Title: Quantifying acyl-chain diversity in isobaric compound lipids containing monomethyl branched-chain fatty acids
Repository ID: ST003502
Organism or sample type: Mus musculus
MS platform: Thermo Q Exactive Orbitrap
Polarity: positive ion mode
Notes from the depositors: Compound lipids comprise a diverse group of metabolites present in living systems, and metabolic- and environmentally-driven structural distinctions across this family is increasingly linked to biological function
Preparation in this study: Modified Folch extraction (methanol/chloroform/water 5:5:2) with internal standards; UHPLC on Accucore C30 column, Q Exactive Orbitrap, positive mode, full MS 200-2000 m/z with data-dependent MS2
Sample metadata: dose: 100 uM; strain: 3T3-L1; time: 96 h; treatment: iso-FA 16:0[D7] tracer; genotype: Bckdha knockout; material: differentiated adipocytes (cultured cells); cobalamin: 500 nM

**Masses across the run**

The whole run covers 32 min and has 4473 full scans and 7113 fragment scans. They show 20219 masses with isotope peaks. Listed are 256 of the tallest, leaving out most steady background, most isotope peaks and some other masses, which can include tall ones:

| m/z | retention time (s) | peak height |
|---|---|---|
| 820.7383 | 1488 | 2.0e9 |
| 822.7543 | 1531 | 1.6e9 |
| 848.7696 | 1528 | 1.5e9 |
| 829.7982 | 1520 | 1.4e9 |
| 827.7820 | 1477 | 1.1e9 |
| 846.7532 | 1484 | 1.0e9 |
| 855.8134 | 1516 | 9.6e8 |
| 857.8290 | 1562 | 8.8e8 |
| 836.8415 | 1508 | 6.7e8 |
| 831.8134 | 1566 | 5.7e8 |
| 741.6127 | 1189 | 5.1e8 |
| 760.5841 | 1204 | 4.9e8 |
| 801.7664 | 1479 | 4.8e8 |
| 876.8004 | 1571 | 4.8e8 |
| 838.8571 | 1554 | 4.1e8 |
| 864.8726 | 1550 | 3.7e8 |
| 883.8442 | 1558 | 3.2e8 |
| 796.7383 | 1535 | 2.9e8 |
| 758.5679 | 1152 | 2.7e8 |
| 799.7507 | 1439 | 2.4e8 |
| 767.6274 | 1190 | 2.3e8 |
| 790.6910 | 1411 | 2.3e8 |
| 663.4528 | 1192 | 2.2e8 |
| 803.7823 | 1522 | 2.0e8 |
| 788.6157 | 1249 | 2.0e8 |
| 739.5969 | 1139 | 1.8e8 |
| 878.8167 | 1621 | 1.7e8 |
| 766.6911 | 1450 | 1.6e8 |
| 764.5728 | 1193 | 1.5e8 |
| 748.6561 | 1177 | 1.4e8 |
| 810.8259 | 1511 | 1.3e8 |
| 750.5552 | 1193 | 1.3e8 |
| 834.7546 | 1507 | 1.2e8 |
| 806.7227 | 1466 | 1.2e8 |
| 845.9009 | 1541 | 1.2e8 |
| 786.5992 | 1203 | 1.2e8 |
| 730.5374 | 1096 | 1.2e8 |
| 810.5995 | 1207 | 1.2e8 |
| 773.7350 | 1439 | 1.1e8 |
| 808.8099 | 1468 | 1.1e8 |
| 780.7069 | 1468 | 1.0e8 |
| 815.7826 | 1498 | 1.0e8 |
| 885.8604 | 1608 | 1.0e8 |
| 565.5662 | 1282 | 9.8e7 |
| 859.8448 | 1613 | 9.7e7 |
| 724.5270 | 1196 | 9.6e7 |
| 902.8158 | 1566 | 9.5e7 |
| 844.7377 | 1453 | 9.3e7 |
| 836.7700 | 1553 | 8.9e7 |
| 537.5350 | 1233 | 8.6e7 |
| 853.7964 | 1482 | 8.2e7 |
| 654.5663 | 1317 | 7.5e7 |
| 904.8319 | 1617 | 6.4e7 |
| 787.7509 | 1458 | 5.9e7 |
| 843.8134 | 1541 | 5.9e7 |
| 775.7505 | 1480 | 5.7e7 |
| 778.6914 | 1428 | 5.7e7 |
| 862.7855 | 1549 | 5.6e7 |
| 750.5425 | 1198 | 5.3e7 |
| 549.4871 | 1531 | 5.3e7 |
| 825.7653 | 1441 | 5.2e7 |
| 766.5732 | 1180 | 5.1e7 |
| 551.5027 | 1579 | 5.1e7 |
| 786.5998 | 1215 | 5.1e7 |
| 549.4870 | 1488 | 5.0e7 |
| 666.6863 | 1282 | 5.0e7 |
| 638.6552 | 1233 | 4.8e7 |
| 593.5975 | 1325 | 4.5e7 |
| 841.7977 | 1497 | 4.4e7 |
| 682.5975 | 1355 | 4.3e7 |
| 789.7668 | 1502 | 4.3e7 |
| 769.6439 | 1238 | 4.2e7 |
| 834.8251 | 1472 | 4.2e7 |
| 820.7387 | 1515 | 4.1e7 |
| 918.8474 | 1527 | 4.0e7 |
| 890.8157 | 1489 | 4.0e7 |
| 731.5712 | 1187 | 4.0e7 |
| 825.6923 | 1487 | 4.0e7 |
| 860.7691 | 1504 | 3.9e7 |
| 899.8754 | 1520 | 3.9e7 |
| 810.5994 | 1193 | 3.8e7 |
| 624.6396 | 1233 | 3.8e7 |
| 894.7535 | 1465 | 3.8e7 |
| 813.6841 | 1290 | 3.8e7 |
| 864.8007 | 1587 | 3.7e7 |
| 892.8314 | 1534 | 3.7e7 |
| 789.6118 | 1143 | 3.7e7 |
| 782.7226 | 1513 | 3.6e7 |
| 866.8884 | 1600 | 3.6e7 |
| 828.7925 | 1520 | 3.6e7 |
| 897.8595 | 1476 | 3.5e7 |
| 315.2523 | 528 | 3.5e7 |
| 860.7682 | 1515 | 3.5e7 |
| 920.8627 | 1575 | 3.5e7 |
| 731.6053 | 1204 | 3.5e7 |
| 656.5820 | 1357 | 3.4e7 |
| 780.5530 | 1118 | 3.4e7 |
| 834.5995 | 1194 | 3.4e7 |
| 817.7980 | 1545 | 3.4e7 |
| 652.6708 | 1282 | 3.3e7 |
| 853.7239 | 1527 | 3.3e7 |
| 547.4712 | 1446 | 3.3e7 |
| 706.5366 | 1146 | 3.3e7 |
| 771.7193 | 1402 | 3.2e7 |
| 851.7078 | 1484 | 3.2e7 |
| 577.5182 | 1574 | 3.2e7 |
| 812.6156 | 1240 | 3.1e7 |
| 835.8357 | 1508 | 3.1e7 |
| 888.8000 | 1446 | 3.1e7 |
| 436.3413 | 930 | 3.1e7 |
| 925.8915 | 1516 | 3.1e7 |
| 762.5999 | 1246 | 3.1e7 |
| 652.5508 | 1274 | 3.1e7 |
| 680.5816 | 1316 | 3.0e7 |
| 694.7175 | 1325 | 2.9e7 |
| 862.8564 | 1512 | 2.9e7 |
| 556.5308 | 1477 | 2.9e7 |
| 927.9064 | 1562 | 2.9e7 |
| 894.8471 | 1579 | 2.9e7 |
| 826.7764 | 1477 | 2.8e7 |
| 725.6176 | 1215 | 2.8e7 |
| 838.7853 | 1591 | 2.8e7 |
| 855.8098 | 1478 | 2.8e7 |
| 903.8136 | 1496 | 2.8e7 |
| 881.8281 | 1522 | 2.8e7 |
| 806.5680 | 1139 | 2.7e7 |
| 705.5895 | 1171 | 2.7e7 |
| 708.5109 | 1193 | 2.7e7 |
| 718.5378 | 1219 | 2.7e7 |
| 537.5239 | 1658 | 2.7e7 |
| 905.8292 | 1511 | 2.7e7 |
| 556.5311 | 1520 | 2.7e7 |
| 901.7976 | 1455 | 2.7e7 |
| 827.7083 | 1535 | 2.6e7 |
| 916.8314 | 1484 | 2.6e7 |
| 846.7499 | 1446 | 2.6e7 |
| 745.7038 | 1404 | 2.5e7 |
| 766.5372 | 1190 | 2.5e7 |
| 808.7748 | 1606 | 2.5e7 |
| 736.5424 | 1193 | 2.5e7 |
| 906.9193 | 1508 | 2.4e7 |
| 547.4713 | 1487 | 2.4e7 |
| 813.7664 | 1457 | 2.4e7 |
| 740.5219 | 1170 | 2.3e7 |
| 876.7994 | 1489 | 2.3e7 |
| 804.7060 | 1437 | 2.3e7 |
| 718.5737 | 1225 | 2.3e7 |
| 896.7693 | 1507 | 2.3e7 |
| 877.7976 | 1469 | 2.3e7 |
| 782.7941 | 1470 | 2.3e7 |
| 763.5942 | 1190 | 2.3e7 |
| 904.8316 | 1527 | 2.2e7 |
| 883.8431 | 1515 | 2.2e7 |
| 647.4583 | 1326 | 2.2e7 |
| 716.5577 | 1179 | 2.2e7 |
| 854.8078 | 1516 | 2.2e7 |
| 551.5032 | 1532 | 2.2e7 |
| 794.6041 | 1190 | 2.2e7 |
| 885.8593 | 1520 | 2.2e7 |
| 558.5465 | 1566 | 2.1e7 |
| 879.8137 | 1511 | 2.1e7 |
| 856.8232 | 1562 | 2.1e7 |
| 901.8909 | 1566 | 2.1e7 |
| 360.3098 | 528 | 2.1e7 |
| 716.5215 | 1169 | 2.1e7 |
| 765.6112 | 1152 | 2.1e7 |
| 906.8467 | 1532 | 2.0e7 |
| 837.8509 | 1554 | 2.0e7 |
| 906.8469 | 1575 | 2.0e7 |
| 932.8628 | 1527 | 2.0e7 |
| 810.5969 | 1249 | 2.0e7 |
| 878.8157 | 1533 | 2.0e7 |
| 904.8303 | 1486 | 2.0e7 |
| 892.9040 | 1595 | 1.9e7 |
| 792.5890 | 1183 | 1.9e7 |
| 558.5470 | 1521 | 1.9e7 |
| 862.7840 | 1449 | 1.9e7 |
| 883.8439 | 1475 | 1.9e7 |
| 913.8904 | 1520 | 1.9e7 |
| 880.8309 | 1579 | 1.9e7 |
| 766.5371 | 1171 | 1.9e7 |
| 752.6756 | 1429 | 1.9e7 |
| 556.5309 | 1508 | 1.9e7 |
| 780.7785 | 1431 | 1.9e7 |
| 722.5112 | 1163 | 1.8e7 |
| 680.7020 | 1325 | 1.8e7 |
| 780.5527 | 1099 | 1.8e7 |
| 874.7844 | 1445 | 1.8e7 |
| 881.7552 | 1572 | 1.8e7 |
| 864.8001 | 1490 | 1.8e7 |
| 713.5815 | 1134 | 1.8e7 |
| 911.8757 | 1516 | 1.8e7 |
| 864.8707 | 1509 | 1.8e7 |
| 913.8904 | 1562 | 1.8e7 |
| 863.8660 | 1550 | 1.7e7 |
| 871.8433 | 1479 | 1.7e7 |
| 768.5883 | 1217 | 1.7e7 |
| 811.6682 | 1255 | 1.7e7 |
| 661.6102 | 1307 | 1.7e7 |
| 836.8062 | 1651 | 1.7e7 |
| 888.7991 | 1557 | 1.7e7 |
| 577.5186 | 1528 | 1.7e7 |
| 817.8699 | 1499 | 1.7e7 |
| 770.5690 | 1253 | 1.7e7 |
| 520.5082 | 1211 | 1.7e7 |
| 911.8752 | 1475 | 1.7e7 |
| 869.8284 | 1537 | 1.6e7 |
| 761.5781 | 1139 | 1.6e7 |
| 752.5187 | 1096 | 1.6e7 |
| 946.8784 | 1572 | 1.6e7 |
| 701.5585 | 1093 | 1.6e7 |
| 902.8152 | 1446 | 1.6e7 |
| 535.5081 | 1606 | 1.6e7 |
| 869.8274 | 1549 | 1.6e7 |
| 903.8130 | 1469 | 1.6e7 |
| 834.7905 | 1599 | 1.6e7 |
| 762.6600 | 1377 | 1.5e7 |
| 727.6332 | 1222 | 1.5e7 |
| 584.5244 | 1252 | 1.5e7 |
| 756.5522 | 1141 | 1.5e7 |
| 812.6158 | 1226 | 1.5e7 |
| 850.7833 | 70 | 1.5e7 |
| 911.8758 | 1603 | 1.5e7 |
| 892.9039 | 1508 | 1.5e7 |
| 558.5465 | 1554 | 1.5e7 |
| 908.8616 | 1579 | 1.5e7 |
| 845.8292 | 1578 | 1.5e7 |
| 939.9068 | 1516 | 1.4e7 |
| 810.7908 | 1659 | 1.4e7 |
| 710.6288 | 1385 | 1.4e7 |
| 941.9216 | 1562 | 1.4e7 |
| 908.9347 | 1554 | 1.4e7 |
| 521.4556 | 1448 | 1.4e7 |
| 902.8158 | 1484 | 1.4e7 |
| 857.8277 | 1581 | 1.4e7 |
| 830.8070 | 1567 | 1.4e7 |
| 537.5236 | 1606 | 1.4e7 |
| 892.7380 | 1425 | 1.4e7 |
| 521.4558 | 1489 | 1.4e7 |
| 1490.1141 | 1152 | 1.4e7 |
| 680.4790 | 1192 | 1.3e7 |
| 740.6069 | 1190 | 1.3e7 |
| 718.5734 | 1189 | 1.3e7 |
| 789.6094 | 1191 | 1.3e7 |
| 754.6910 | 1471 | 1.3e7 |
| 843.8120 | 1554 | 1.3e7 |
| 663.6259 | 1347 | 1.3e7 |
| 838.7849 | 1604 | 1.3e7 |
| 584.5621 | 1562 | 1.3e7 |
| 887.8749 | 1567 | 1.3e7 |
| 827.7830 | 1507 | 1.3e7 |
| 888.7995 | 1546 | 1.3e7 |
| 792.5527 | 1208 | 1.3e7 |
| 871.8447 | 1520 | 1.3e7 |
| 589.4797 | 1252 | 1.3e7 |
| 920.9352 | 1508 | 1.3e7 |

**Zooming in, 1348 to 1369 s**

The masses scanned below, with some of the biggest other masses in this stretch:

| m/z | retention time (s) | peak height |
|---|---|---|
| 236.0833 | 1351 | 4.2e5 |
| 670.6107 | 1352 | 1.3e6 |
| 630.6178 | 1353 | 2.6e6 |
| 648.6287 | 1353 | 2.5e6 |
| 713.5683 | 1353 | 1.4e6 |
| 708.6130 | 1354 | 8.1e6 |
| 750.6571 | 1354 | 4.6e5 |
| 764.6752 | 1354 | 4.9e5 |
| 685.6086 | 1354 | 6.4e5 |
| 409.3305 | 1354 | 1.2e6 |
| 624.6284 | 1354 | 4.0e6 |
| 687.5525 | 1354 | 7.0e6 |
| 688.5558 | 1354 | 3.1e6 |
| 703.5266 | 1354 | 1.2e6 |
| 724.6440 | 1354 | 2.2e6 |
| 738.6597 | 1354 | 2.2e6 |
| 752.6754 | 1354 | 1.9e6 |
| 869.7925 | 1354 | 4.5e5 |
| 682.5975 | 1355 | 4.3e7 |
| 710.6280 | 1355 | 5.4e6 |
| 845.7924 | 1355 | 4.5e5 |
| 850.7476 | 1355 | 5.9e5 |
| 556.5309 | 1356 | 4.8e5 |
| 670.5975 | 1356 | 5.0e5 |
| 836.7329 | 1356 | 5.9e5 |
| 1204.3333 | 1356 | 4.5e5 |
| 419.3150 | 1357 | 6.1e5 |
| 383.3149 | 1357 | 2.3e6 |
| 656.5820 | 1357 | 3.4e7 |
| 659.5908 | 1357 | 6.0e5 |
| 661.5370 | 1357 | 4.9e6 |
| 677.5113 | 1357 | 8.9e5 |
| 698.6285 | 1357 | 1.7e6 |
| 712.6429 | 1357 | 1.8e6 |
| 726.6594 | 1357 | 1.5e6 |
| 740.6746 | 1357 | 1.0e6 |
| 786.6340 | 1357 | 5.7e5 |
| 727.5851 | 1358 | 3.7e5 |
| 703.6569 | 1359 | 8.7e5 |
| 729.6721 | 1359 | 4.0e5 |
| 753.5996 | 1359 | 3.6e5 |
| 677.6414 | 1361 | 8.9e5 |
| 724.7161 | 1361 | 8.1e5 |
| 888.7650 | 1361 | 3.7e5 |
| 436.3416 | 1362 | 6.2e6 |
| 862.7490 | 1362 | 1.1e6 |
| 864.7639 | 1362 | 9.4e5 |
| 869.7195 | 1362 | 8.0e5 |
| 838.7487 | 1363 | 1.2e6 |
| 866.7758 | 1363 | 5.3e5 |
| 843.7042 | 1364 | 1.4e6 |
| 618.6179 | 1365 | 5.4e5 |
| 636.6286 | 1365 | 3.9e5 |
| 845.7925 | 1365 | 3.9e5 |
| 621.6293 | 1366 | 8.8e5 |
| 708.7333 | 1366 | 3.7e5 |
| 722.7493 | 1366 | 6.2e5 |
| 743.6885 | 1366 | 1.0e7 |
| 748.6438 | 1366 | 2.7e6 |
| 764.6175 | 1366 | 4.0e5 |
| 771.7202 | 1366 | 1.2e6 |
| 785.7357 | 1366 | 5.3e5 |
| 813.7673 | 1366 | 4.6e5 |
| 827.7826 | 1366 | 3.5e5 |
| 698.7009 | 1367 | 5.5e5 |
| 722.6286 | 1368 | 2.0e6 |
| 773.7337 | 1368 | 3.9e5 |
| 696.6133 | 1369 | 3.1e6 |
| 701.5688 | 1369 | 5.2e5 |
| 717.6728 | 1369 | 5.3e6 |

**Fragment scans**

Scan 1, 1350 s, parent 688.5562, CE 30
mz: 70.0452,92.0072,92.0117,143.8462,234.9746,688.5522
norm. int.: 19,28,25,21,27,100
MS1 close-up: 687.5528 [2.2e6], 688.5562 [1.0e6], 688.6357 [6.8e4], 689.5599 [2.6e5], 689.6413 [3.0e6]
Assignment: Ion formula C41H76NaO6+; adduct and structure open. What was isolated is the M+1 isotope of that ion.

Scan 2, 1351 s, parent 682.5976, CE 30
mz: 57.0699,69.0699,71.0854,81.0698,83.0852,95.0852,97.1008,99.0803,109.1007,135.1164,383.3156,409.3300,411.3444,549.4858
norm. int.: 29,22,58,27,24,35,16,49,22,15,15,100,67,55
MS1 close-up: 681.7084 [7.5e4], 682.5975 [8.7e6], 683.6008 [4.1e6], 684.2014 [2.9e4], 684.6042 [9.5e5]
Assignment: [M+NH4]+ of TG 38:1, C41H76O6 (rule-based lipid annotation).
Peak assignments:
  m/z 57.0699 C4H9+
  m/z 69.0699 C5H9+
  m/z 71.0854 C5H11+
  m/z 81.0698 C6H9+
  m/z 83.0852 C6H11+
  m/z 95.0852 C7H11+
  m/z 97.1008 C7H13+
  m/z 99.0803 C6H11O+
  m/z 109.1007 C8H13+
  m/z 135.1164 C10H15+
  m/z 383.3156 C23H43O4+
  m/z 409.3300 C25H45O4+
  m/z 411.3444 C25H47O4+
  m/z 549.4858 C35H65O4+ (C6H15NO2 lost)

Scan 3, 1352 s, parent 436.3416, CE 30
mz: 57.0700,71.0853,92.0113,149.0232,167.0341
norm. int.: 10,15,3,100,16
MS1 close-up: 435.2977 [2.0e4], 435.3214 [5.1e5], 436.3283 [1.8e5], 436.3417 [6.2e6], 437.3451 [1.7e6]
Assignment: C26H46NO4+; most likely C26H42O4 as [M+NH4]+. No structure assigned. Likely class: Benzene and substituted derivatives.
Peak assignments:
  m/z 57.0700 C4H9+
  m/z 71.0853 C5H11+
  m/z 149.0232 C8H5O3+
  m/z 167.0341 C8H7O4+
Structure candidates for C26H42O4 [M+NH4]+, most likely first:
  Dinonyl phthalate, CCCCCCCCCOC(=O)c1ccccc1C(=O)OCCCCCCCCC 0.11
  Octyl decyl phthalate, CCCCCCCCCCOC(=O)c1ccccc1C(=O)OCCCCCCCC 0.05
  1-O-heptyl 2-O-undecyl benzene-1,2-dicarboxylate, CCCCCCCCCCCOC(=O)c1ccccc1C(=O)OCCCCCCC 0.04
  bis(2-ethylheptyl) benzene-1,2-dicarboxylate, CCCCCC(CC)COC(=O)c1ccccc1C(=O)OCC(CC)CCCCC 0.03
  other 0.77

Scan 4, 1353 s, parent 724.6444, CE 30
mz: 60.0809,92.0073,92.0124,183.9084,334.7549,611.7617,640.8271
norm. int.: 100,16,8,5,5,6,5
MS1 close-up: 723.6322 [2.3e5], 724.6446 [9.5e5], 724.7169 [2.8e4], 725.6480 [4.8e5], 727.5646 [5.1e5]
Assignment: Ion formula probably C44H86NO6+. This scan alone may not settle the call.
Peak assignments:
  m/z 60.0809 C3H10N+

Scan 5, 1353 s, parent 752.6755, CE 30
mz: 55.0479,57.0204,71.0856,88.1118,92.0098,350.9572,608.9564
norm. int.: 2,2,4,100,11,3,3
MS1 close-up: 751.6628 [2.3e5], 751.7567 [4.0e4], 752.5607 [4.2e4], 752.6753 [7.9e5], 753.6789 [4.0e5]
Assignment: Ion formula probably C46H90NO6+.
Peak assignments:
  m/z 71.0856 C5H11+

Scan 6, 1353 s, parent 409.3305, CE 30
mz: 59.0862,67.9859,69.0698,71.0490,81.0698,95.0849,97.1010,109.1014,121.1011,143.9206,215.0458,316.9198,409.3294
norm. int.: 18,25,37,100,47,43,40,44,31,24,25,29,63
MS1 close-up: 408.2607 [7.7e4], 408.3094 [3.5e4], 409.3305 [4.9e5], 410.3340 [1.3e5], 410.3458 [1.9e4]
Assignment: Comes out with scan 2, which has this ion among its fragments, so it may be a piece broken off in the ion source. From this scan alone: Ion formula probably C25H45O4+. Possibly formed in the source.
Peak assignments:
  m/z 59.0862 C4H11+
  m/z 69.0698 C5H9+
  m/z 71.0490 C4H7O+
  m/z 81.0698 C6H9+
  m/z 95.0849 C7H11+
  m/z 97.1010 C7H13+
  m/z 109.1014 C8H13+
  m/z 121.1011 C9H13+
  m/z 409.3294 C25H45O4+ precursor

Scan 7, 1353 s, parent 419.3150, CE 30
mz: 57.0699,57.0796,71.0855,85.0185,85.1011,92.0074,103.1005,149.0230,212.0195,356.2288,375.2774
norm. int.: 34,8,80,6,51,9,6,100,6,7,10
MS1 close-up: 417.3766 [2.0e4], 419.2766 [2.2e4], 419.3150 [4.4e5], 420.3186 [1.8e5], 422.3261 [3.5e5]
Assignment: C26H43O4+; most likely C26H42O4 as [M+H]+. No structure assigned. Likely class: Benzene and substituted derivatives.
Peak assignments:
  m/z 57.0699 C4H9+
  m/z 71.0855 C5H11+
  m/z 85.1011 C6H13+
  m/z 149.0230 C8H5O3+

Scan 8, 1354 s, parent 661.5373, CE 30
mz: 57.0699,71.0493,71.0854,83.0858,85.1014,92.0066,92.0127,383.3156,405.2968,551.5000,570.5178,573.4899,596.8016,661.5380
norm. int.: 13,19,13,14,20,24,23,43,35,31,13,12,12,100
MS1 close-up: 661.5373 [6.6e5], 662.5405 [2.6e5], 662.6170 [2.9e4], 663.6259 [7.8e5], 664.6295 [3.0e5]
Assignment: C39H74NaO6+; most likely C39H74O6 as [M+Na]+. No structure assigned. Likely class: Glycerolipids.
Peak assignments:
  m/z 57.0699 C4H9+
  m/z 71.0493 C4H7O+
  m/z 71.0854 C5H11+
  m/z 83.0858 C6H11+
  m/z 85.1014 C6H13+
  m/z 383.3156 C23H43O4+
  m/z 405.2968 C23H42NaO4+
  m/z 661.5380 C39H74NaO6+ precursor

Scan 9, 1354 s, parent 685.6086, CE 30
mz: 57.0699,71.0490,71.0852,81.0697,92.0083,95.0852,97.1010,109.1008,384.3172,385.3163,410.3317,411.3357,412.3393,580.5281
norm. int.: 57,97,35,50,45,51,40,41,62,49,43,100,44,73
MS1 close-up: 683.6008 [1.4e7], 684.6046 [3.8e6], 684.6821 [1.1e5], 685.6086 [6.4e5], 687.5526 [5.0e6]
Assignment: Ion formula probably C40H81N2O6+. This ion alone may not settle the call.
Peak assignments:
  m/z 57.0699 C4H9+
  m/z 71.0490 C4H7O+
  m/z 71.0852 C5H11+
  m/z 81.0697 C6H9+
  m/z 95.0852 C7H11+
  m/z 97.1010 C7H13+
  m/z 109.1008 C8H13+
  m/z 580.5281 C36H70NO4+ (C4H11NO2 lost)

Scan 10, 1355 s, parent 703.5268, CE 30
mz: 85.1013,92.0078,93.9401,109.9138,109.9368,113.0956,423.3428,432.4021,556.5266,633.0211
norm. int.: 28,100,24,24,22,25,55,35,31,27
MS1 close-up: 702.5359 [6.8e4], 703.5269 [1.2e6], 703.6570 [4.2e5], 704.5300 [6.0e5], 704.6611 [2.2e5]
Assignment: Comes out with scan 2, and the two masses fit one molecule, C41H76O6, as [M+NH4]+ there and [M+K]+ here. So this ion is probably C41H76KO6+.

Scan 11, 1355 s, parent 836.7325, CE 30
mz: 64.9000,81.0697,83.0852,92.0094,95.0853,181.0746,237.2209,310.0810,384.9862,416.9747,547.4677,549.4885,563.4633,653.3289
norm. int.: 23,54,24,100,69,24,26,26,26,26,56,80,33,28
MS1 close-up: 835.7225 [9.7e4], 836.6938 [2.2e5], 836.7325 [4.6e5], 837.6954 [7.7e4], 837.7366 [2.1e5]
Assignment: Ion formula probably C51H98NO7+. This scan alone may not settle the call.

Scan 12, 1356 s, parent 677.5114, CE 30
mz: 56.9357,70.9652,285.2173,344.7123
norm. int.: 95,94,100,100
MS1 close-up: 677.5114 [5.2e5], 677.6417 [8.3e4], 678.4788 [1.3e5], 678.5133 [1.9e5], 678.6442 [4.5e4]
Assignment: Elutes with scan 8, and the two masses fit one molecule, C39H74O6, as [M+Na]+ there and [M+K]+ here. The ion is then C39H74KO6+.

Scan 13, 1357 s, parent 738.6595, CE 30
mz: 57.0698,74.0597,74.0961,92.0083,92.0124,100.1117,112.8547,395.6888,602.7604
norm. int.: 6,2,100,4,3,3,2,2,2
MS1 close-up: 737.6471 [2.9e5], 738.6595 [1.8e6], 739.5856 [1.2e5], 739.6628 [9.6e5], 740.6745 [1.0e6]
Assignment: Level 4: C45H88NO6+.
Peak assignments:
  m/z 57.0698 C4H9+

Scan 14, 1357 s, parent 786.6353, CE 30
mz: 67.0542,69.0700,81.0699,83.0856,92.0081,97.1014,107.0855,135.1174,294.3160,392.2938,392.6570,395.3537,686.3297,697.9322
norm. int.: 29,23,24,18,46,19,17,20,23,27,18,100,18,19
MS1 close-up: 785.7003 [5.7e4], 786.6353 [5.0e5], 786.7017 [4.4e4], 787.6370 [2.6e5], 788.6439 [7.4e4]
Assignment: A weak lead: PE O-40:2, C45H88NO7P, [M+H]+.
Peak assignments:
  m/z 67.0542 C5H7+
  m/z 69.0700 C5H9+
  m/z 81.0699 C6H9+
  m/z 83.0856 C6H11+
  m/z 97.1014 C7H13+
  m/z 107.0855 C8H11+
  m/z 135.1174 C10H15+
  m/z 392.2938 C27H38NO+
  m/z 395.3537 C28H45N+•

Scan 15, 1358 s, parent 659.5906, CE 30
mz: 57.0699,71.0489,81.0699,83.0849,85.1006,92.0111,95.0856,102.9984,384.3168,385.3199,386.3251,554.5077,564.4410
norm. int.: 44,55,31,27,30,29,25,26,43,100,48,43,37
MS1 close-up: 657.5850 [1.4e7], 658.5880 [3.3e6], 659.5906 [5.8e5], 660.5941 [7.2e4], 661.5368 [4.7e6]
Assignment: Fragments with one fitting formula: 95.0856 C7H11+, 85.1006 C6H13+, 83.0849 C6H11+, 81.0699 C6H9+, 71.0489 C4H7O+, 57.0699 C4H9+.

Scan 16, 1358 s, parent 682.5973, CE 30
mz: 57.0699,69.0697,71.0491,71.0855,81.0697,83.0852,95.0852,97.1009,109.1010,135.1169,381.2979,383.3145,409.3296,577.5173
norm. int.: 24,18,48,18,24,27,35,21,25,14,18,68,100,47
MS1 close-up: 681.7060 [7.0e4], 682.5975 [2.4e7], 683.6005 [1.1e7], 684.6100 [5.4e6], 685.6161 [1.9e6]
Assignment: C41H80NO6+; most likely C41H76O6 as [M+NH4]+. No structure assigned. Likely class: Glycerolipids.
Peak assignments:
  m/z 57.0699 C4H9+
  m/z 69.0697 C5H9+
  m/z 71.0491 C4H7O+
  m/z 71.0855 C5H11+
  m/z 81.0697 C6H9+
  m/z 83.0852 C6H11+
  m/z 95.0852 C7H11+
  m/z 97.1009 C7H13+
  m/z 109.1010 C8H13+
  m/z 135.1169 C10H15+
  m/z 381.2979 C23H41O4+
  m/z 383.3145 C23H43O4+
  m/z 409.3296 C25H45O4+
  m/z 577.5173 C37H69O4+ (C4H11NO2 lost)

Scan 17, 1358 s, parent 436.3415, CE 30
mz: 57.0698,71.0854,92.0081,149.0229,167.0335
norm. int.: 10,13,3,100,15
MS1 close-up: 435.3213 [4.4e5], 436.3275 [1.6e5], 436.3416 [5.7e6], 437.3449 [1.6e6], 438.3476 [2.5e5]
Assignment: C26H46NO4+; most likely C26H42O4 as [M+NH4]+. No structure assigned. Likely class: Benzene and substituted derivatives.
Peak assignments:
  m/z 57.0698 C4H9+
  m/z 71.0854 C5H11+
  m/z 149.0229 C8H5O3+
  m/z 167.0335 C8H7O4+
Structure candidates for C26H42O4 [M+NH4]+, most likely first:
  Dinonyl phthalate, CCCCCCCCCOC(=O)c1ccccc1C(=O)OCCCCCCCCC 0.11
  Octyl decyl phthalate, CCCCCCCCCCOC(=O)c1ccccc1C(=O)OCCCCCCCC 0.05
  1-O-heptyl 2-O-undecyl benzene-1,2-dicarboxylate, CCCCCCCCCCCOC(=O)c1ccccc1C(=O)OCCCCCCC 0.04
  bis(2-ethylheptyl) benzene-1,2-dicarboxylate, CCCCCC(CC)COC(=O)c1ccccc1C(=O)OCC(CC)CCCCC 0.03
  other 0.77

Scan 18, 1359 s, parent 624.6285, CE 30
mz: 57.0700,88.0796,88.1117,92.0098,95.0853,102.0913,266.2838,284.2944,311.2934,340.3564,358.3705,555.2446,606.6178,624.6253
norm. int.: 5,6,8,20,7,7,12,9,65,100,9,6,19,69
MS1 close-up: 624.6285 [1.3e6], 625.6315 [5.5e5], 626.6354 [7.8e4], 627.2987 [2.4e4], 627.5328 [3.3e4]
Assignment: C40H82NO3+; most likely C40H81NO3 as [M+H]+. No structure assigned.
Peak assignments:
  m/z 57.0700 C4H9+
  m/z 88.1117 C5H14N+
  m/z 95.0853 C7H11+
  m/z 102.0913 C5H12NO+
  m/z 266.2838 C18H36N+
  m/z 284.2944 C18H38NO+
  m/z 311.2934 C20H39O2+
  m/z 340.3564 C22H46NO+
  m/z 606.6178 C40H80NO2+ (H2O lost)
  m/z 624.6253 C40H82NO3+ precursor

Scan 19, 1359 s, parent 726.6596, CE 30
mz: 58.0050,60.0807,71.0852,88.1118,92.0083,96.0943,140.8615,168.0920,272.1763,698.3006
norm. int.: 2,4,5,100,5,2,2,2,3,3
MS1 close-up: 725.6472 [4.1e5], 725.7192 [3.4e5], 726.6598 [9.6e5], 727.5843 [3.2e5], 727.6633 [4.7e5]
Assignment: Ion formula probably C44H88NO6+.
Peak assignments:
  m/z 71.0852 C5H11+
  m/z 88.1118 C5H14N+

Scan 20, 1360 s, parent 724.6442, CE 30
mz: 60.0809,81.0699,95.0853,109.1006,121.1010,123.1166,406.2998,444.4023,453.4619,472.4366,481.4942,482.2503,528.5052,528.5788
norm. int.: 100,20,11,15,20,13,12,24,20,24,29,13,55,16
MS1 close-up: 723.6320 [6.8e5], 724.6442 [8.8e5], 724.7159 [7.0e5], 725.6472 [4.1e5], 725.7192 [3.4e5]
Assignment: Ion formula probably C44H86NO6+.
Peak assignments:
  m/z 81.0699 C6H9+
  m/z 95.0853 C7H11+
  m/z 109.1006 C8H13+
  m/z 121.1010 C9H13+
  m/z 123.1166 C9H15+
  m/z 444.4023 C26H54NO4+

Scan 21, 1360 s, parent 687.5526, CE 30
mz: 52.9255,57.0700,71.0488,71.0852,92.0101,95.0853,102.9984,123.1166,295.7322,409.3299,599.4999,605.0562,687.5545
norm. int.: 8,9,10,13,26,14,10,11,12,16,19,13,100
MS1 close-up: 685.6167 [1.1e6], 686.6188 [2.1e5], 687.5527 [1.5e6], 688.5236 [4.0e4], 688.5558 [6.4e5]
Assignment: Comes out with scan 2, and the two masses fit one molecule, C41H76O6, as [M+NH4]+ there and [M+Na]+ here. That would make the ion C41H76NaO6+.
Peak assignments:
  m/z 57.0700 C4H9+
  m/z 71.0488 C4H7O+
  m/z 71.0852 C5H11+
  m/z 95.0853 C7H11+
  m/z 123.1166 C9H15+
  m/z 409.3299 C25H45O4+
  m/z 687.5545 C41H76NaO6+ precursor

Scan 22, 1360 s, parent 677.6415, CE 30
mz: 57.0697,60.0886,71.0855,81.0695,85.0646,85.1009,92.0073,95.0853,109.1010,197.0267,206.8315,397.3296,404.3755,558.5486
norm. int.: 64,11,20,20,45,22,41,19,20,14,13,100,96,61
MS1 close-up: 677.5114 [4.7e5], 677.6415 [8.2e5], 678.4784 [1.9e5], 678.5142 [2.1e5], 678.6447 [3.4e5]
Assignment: Fragments with one fitting formula: 109.1010 C8H13+, 95.0853 C7H11+, 85.1009 C6H13+, 85.0646 C5H9O+, 81.0695 C6H9+, 71.0855 C5H11+, 57.0697 C4H9+.

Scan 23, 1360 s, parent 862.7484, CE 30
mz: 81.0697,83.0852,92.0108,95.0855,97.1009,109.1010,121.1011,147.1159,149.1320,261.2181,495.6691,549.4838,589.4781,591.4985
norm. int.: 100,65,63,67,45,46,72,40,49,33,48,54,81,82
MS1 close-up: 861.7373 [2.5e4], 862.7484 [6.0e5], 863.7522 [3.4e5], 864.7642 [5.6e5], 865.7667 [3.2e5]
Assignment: Ion formula C53H100NO7+; adduct and structure open. Likely class: Glycerolipids. This scan alone may not settle the call.
Peak assignments:
  m/z 81.0697 C6H9+
  m/z 83.0852 C6H11+
  m/z 95.0855 C7H11+
  m/z 97.1009 C7H13+
  m/z 109.1010 C8H13+
  m/z 121.1011 C9H13+
  m/z 147.1159 C11H15+
  m/z 149.1320 C11H17+
  m/z 591.4985 C37H67O5+

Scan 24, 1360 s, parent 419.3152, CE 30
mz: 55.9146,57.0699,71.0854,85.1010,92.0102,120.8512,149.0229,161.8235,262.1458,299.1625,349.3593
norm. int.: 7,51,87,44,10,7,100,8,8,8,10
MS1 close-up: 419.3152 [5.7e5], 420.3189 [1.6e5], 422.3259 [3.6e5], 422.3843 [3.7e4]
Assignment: C26H43O4+; most likely C26H42O4 as [M+H]+. No structure assigned. Likely class: Benzene and substituted derivatives.
Peak assignments:
  m/z 57.0699 C4H9+
  m/z 71.0854 C5H11+
  m/z 85.1010 C6H13+
  m/z 149.0229 C8H5O3+

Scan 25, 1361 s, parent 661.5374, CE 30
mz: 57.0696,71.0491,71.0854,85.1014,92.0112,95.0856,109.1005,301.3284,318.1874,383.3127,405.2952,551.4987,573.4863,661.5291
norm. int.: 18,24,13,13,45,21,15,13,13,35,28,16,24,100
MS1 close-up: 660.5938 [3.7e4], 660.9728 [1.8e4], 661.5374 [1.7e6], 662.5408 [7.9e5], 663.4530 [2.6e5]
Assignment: Fragments with one fitting formula: 109.1005 C8H13+, 95.0856 C7H11+, 85.1014 C6H13+, 71.0854 C5H11+, 71.0491 C4H7O+, 57.0696 C4H9+.

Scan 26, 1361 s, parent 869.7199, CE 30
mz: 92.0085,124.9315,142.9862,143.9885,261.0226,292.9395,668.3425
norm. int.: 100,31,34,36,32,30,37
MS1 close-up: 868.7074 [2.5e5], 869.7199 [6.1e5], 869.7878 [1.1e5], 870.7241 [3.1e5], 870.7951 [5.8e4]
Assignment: Ion formula C53H98NaO7+; adduct and structure open. This ion alone may not settle the call.

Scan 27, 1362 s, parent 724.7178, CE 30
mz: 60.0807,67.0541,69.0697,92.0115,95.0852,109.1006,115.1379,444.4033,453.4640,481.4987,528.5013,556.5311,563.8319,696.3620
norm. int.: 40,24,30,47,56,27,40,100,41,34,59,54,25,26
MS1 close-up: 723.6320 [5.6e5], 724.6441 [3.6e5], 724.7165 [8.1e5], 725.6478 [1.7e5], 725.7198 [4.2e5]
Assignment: Ion formula probably C46H94NO4+.
Peak assignments:
  m/z 67.0541 C5H7+
  m/z 69.0697 C5H9+
  m/z 95.0852 C7H11+
  m/z 109.1006 C8H13+
  m/z 444.4033 C26H54NO4+
  m/z 453.4640 C30H61O2+

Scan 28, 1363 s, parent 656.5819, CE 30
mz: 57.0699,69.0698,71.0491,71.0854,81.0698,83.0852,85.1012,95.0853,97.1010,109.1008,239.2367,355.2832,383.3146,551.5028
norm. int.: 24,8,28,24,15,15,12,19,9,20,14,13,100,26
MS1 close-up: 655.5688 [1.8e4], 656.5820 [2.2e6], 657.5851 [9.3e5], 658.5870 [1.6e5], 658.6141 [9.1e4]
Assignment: Elutes with scan 8, and the two masses fit one molecule, C39H74O6, as [M+Na]+ there and [M+NH4]+ here. That would make the ion C39H78NO6+.
Peak assignments:
  m/z 57.0699 C4H9+
  m/z 69.0698 C5H9+
  m/z 71.0491 C4H7O+
  m/z 71.0854 C5H11+
  m/z 81.0698 C6H9+
  m/z 83.0852 C6H11+
  m/z 85.1012 C6H13+
  m/z 95.0853 C7H11+
  m/z 97.1010 C7H13+
  m/z 109.1008 C8H13+
  m/z 239.2367 C16H31O+
  m/z 355.2832 C21H39O4+
  m/z 383.3146 C23H43O4+
  m/z 551.5028 C35H67O4+ (C4H11NO2 lost)

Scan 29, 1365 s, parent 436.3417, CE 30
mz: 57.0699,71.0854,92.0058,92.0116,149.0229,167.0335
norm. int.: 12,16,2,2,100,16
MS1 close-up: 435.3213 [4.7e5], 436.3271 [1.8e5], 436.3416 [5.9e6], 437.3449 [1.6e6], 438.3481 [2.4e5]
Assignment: C26H46NO4+; most likely C26H42O4 as [M+NH4]+. No structure assigned. Likely class: Benzene and substituted derivatives.
Peak assignments:
  m/z 57.0699 C4H9+
  m/z 71.0854 C5H11+
  m/z 149.0229 C8H5O3+
  m/z 167.0335 C8H7O4+
Structure candidates for C26H42O4 [M+NH4]+, most likely first:
  Dinonyl phthalate, CCCCCCCCCOC(=O)c1ccccc1C(=O)OCCCCCCCCC 0.11
  Octyl decyl phthalate, CCCCCCCCCCOC(=O)c1ccccc1C(=O)OCCCCCCCC 0.05
  1-O-heptyl 2-O-undecyl benzene-1,2-dicarboxylate, CCCCCCCCCCCOC(=O)c1ccccc1C(=O)OCCCCCCC 0.04
  bis(2-ethylheptyl) benzene-1,2-dicarboxylate, CCCCCC(CC)COC(=O)c1ccccc1C(=O)OCC(CC)CCCCC 0.03
  other 0.77

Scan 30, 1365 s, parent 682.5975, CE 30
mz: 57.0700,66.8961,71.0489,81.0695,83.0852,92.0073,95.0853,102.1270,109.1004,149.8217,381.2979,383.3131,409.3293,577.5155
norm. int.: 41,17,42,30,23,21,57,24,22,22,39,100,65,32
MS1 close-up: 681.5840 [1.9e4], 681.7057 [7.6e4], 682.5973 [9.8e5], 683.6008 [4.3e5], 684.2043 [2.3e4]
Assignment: Ion formula C41H80NO6+; adduct and structure open. Likely class: Glycerolipids.
Peak assignments:
  m/z 57.0700 C4H9+
  m/z 71.0489 C4H7O+
  m/z 81.0695 C6H9+
  m/z 83.0852 C6H11+
  m/z 95.0853 C7H11+
  m/z 109.1004 C8H13+
  m/z 381.2979 C23H41O4+
  m/z 409.3293 C25H45O4+
  m/z 577.5155 C37H69O4+ (C4H11NO2 lost)

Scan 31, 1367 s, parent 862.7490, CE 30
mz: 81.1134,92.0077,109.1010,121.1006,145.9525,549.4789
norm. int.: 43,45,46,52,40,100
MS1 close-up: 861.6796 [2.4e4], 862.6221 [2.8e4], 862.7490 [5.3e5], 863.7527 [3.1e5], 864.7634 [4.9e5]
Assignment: Ion formula C53H100NO7+; adduct and structure open. This scan alone may not settle the call.

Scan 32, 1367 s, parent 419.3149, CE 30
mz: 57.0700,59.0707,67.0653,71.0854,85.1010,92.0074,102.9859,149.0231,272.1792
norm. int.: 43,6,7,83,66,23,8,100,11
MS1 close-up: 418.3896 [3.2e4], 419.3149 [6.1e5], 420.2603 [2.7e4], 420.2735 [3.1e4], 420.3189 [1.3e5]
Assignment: C26H43O4+; most likely C26H42O4 as [M+H]+. No structure assigned. Likely class: Benzene and substituted derivatives.
Peak assignments:
  m/z 57.0700 C4H9+
  m/z 71.0854 C5H11+
  m/z 85.1010 C6H13+
  m/z 149.0231 C8H5O3+

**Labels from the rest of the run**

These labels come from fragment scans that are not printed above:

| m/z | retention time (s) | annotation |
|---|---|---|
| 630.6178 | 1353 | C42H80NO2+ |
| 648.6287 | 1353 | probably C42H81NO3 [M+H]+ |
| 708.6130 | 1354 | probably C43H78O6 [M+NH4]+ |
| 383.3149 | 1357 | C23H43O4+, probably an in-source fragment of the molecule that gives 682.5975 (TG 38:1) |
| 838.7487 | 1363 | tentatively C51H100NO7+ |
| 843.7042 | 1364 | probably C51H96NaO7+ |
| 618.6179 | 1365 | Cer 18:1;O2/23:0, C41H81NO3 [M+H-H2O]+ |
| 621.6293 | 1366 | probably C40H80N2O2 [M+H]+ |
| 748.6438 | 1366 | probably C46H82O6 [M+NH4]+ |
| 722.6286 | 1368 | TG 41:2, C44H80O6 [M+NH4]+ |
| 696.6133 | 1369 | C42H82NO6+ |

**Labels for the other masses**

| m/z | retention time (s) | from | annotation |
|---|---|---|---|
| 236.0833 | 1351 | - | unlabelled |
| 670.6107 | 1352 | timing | probably [M+Na]+ of the molecule that gives 648.6287 (C42H81NO3) |
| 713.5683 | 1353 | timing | probably [M+Na]+ of the molecule that gives 708.6130 (C43H78O6) |
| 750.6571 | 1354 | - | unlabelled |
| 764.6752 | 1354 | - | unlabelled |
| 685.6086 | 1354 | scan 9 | tentatively C40H81N2O6+ |
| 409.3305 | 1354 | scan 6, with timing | C25H45O4+, probably an in-source fragment of the molecule that gives 682.5975 (TG 38:1) |
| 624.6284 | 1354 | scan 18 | probably C40H81NO3 [M+H]+ |
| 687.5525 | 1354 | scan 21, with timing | probably [M+Na]+ of the molecule that gives 682.5975 (TG 38:1) |
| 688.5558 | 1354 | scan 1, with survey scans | probably an isotope peak of 687.5525 |
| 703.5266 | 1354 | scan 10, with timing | probably [M+K]+ of the molecule that gives 682.5975 (TG 38:1) |
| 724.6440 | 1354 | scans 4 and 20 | tentatively C44H86NO6+ |
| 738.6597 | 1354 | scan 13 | C45H88NO6+ |
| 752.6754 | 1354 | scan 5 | tentatively C46H90NO6+ |
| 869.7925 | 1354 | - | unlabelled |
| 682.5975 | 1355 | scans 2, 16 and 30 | TG 38:1, C41H76O6 [M+NH4]+ |
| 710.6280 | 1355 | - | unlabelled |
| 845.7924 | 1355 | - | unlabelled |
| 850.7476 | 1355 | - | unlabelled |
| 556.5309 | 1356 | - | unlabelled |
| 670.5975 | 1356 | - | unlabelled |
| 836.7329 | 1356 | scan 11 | tentatively C51H98NO7+ |
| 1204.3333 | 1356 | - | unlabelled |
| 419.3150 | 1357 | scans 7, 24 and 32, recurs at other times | probably C26H42O4 [M+H]+ (perhaps background, or a peak's tail) |
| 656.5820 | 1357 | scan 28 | probably C39H74O6 [M+NH4]+ |
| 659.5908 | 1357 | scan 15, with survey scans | probably an isotope peak of 656.5820 |
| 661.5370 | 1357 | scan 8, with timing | probably [M+Na]+ of the molecule that gives 656.5820 (C39H74O6) |
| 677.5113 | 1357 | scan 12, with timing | probably [M+K]+ of the molecule that gives 656.5820 (C39H74O6) |
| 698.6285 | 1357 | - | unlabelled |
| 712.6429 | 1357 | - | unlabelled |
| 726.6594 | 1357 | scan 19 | tentatively C44H88NO6+ |
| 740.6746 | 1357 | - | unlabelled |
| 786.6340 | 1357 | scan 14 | tentatively PE O-40:2, C45H88NO7P [M+H]+ |
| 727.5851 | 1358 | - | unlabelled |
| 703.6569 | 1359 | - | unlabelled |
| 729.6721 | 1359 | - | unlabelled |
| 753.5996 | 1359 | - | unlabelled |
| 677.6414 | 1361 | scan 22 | unlabelled |
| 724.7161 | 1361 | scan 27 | tentatively C46H94NO4+ |
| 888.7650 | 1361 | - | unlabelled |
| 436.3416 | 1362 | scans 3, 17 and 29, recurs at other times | probably C26H42O4 [M+NH4]+ (perhaps background, or a peak's tail) |
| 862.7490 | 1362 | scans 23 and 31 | probably C53H100NO7+ |
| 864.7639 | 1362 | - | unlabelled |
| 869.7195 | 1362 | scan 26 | probably C53H98NaO7+ |
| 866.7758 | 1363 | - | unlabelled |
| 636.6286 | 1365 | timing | probably [M+H]+ of the molecule that gives 618.6179 (Cer 18:1;O2/23:0) |
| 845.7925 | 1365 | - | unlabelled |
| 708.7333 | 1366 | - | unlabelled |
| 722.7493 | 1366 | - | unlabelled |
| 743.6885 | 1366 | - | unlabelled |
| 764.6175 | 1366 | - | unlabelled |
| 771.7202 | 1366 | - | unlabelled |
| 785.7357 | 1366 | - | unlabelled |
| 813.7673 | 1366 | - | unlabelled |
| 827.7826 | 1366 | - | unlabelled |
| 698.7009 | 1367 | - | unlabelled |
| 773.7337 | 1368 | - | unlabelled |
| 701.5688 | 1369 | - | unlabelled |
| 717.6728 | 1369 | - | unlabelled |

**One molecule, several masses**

- At 1353 s, 2 masses probably come from one molecule, C42H81NO3: 648.6287 [M+H]+ and 670.6107 [M+Na]+.
- At 1354 s, 2 masses probably come from one molecule, C43H78O6: 708.6130 [M+NH4]+ and 713.5683 [M+Na]+.
- At 1355 s, 5 masses probably come from one molecule, TG 38:1 (C41H76O6): 682.5975 [M+NH4]+, 687.5525 [M+Na]+, 703.5266 [M+K]+, 383.3149 fragment and 409.3305 fragment.
- At 1357 s, 3 masses probably come from one molecule, C39H74O6: 656.5820 [M+NH4]+, 661.5370 [M+Na]+ and 677.5113 [M+K]+.
- At 1365 s, 2 masses probably come from one molecule, Cer 18:1;O2/23:0 (C41H81NO3): 618.6179 [M+H-H2O]+ and 636.6286 [M+H]+.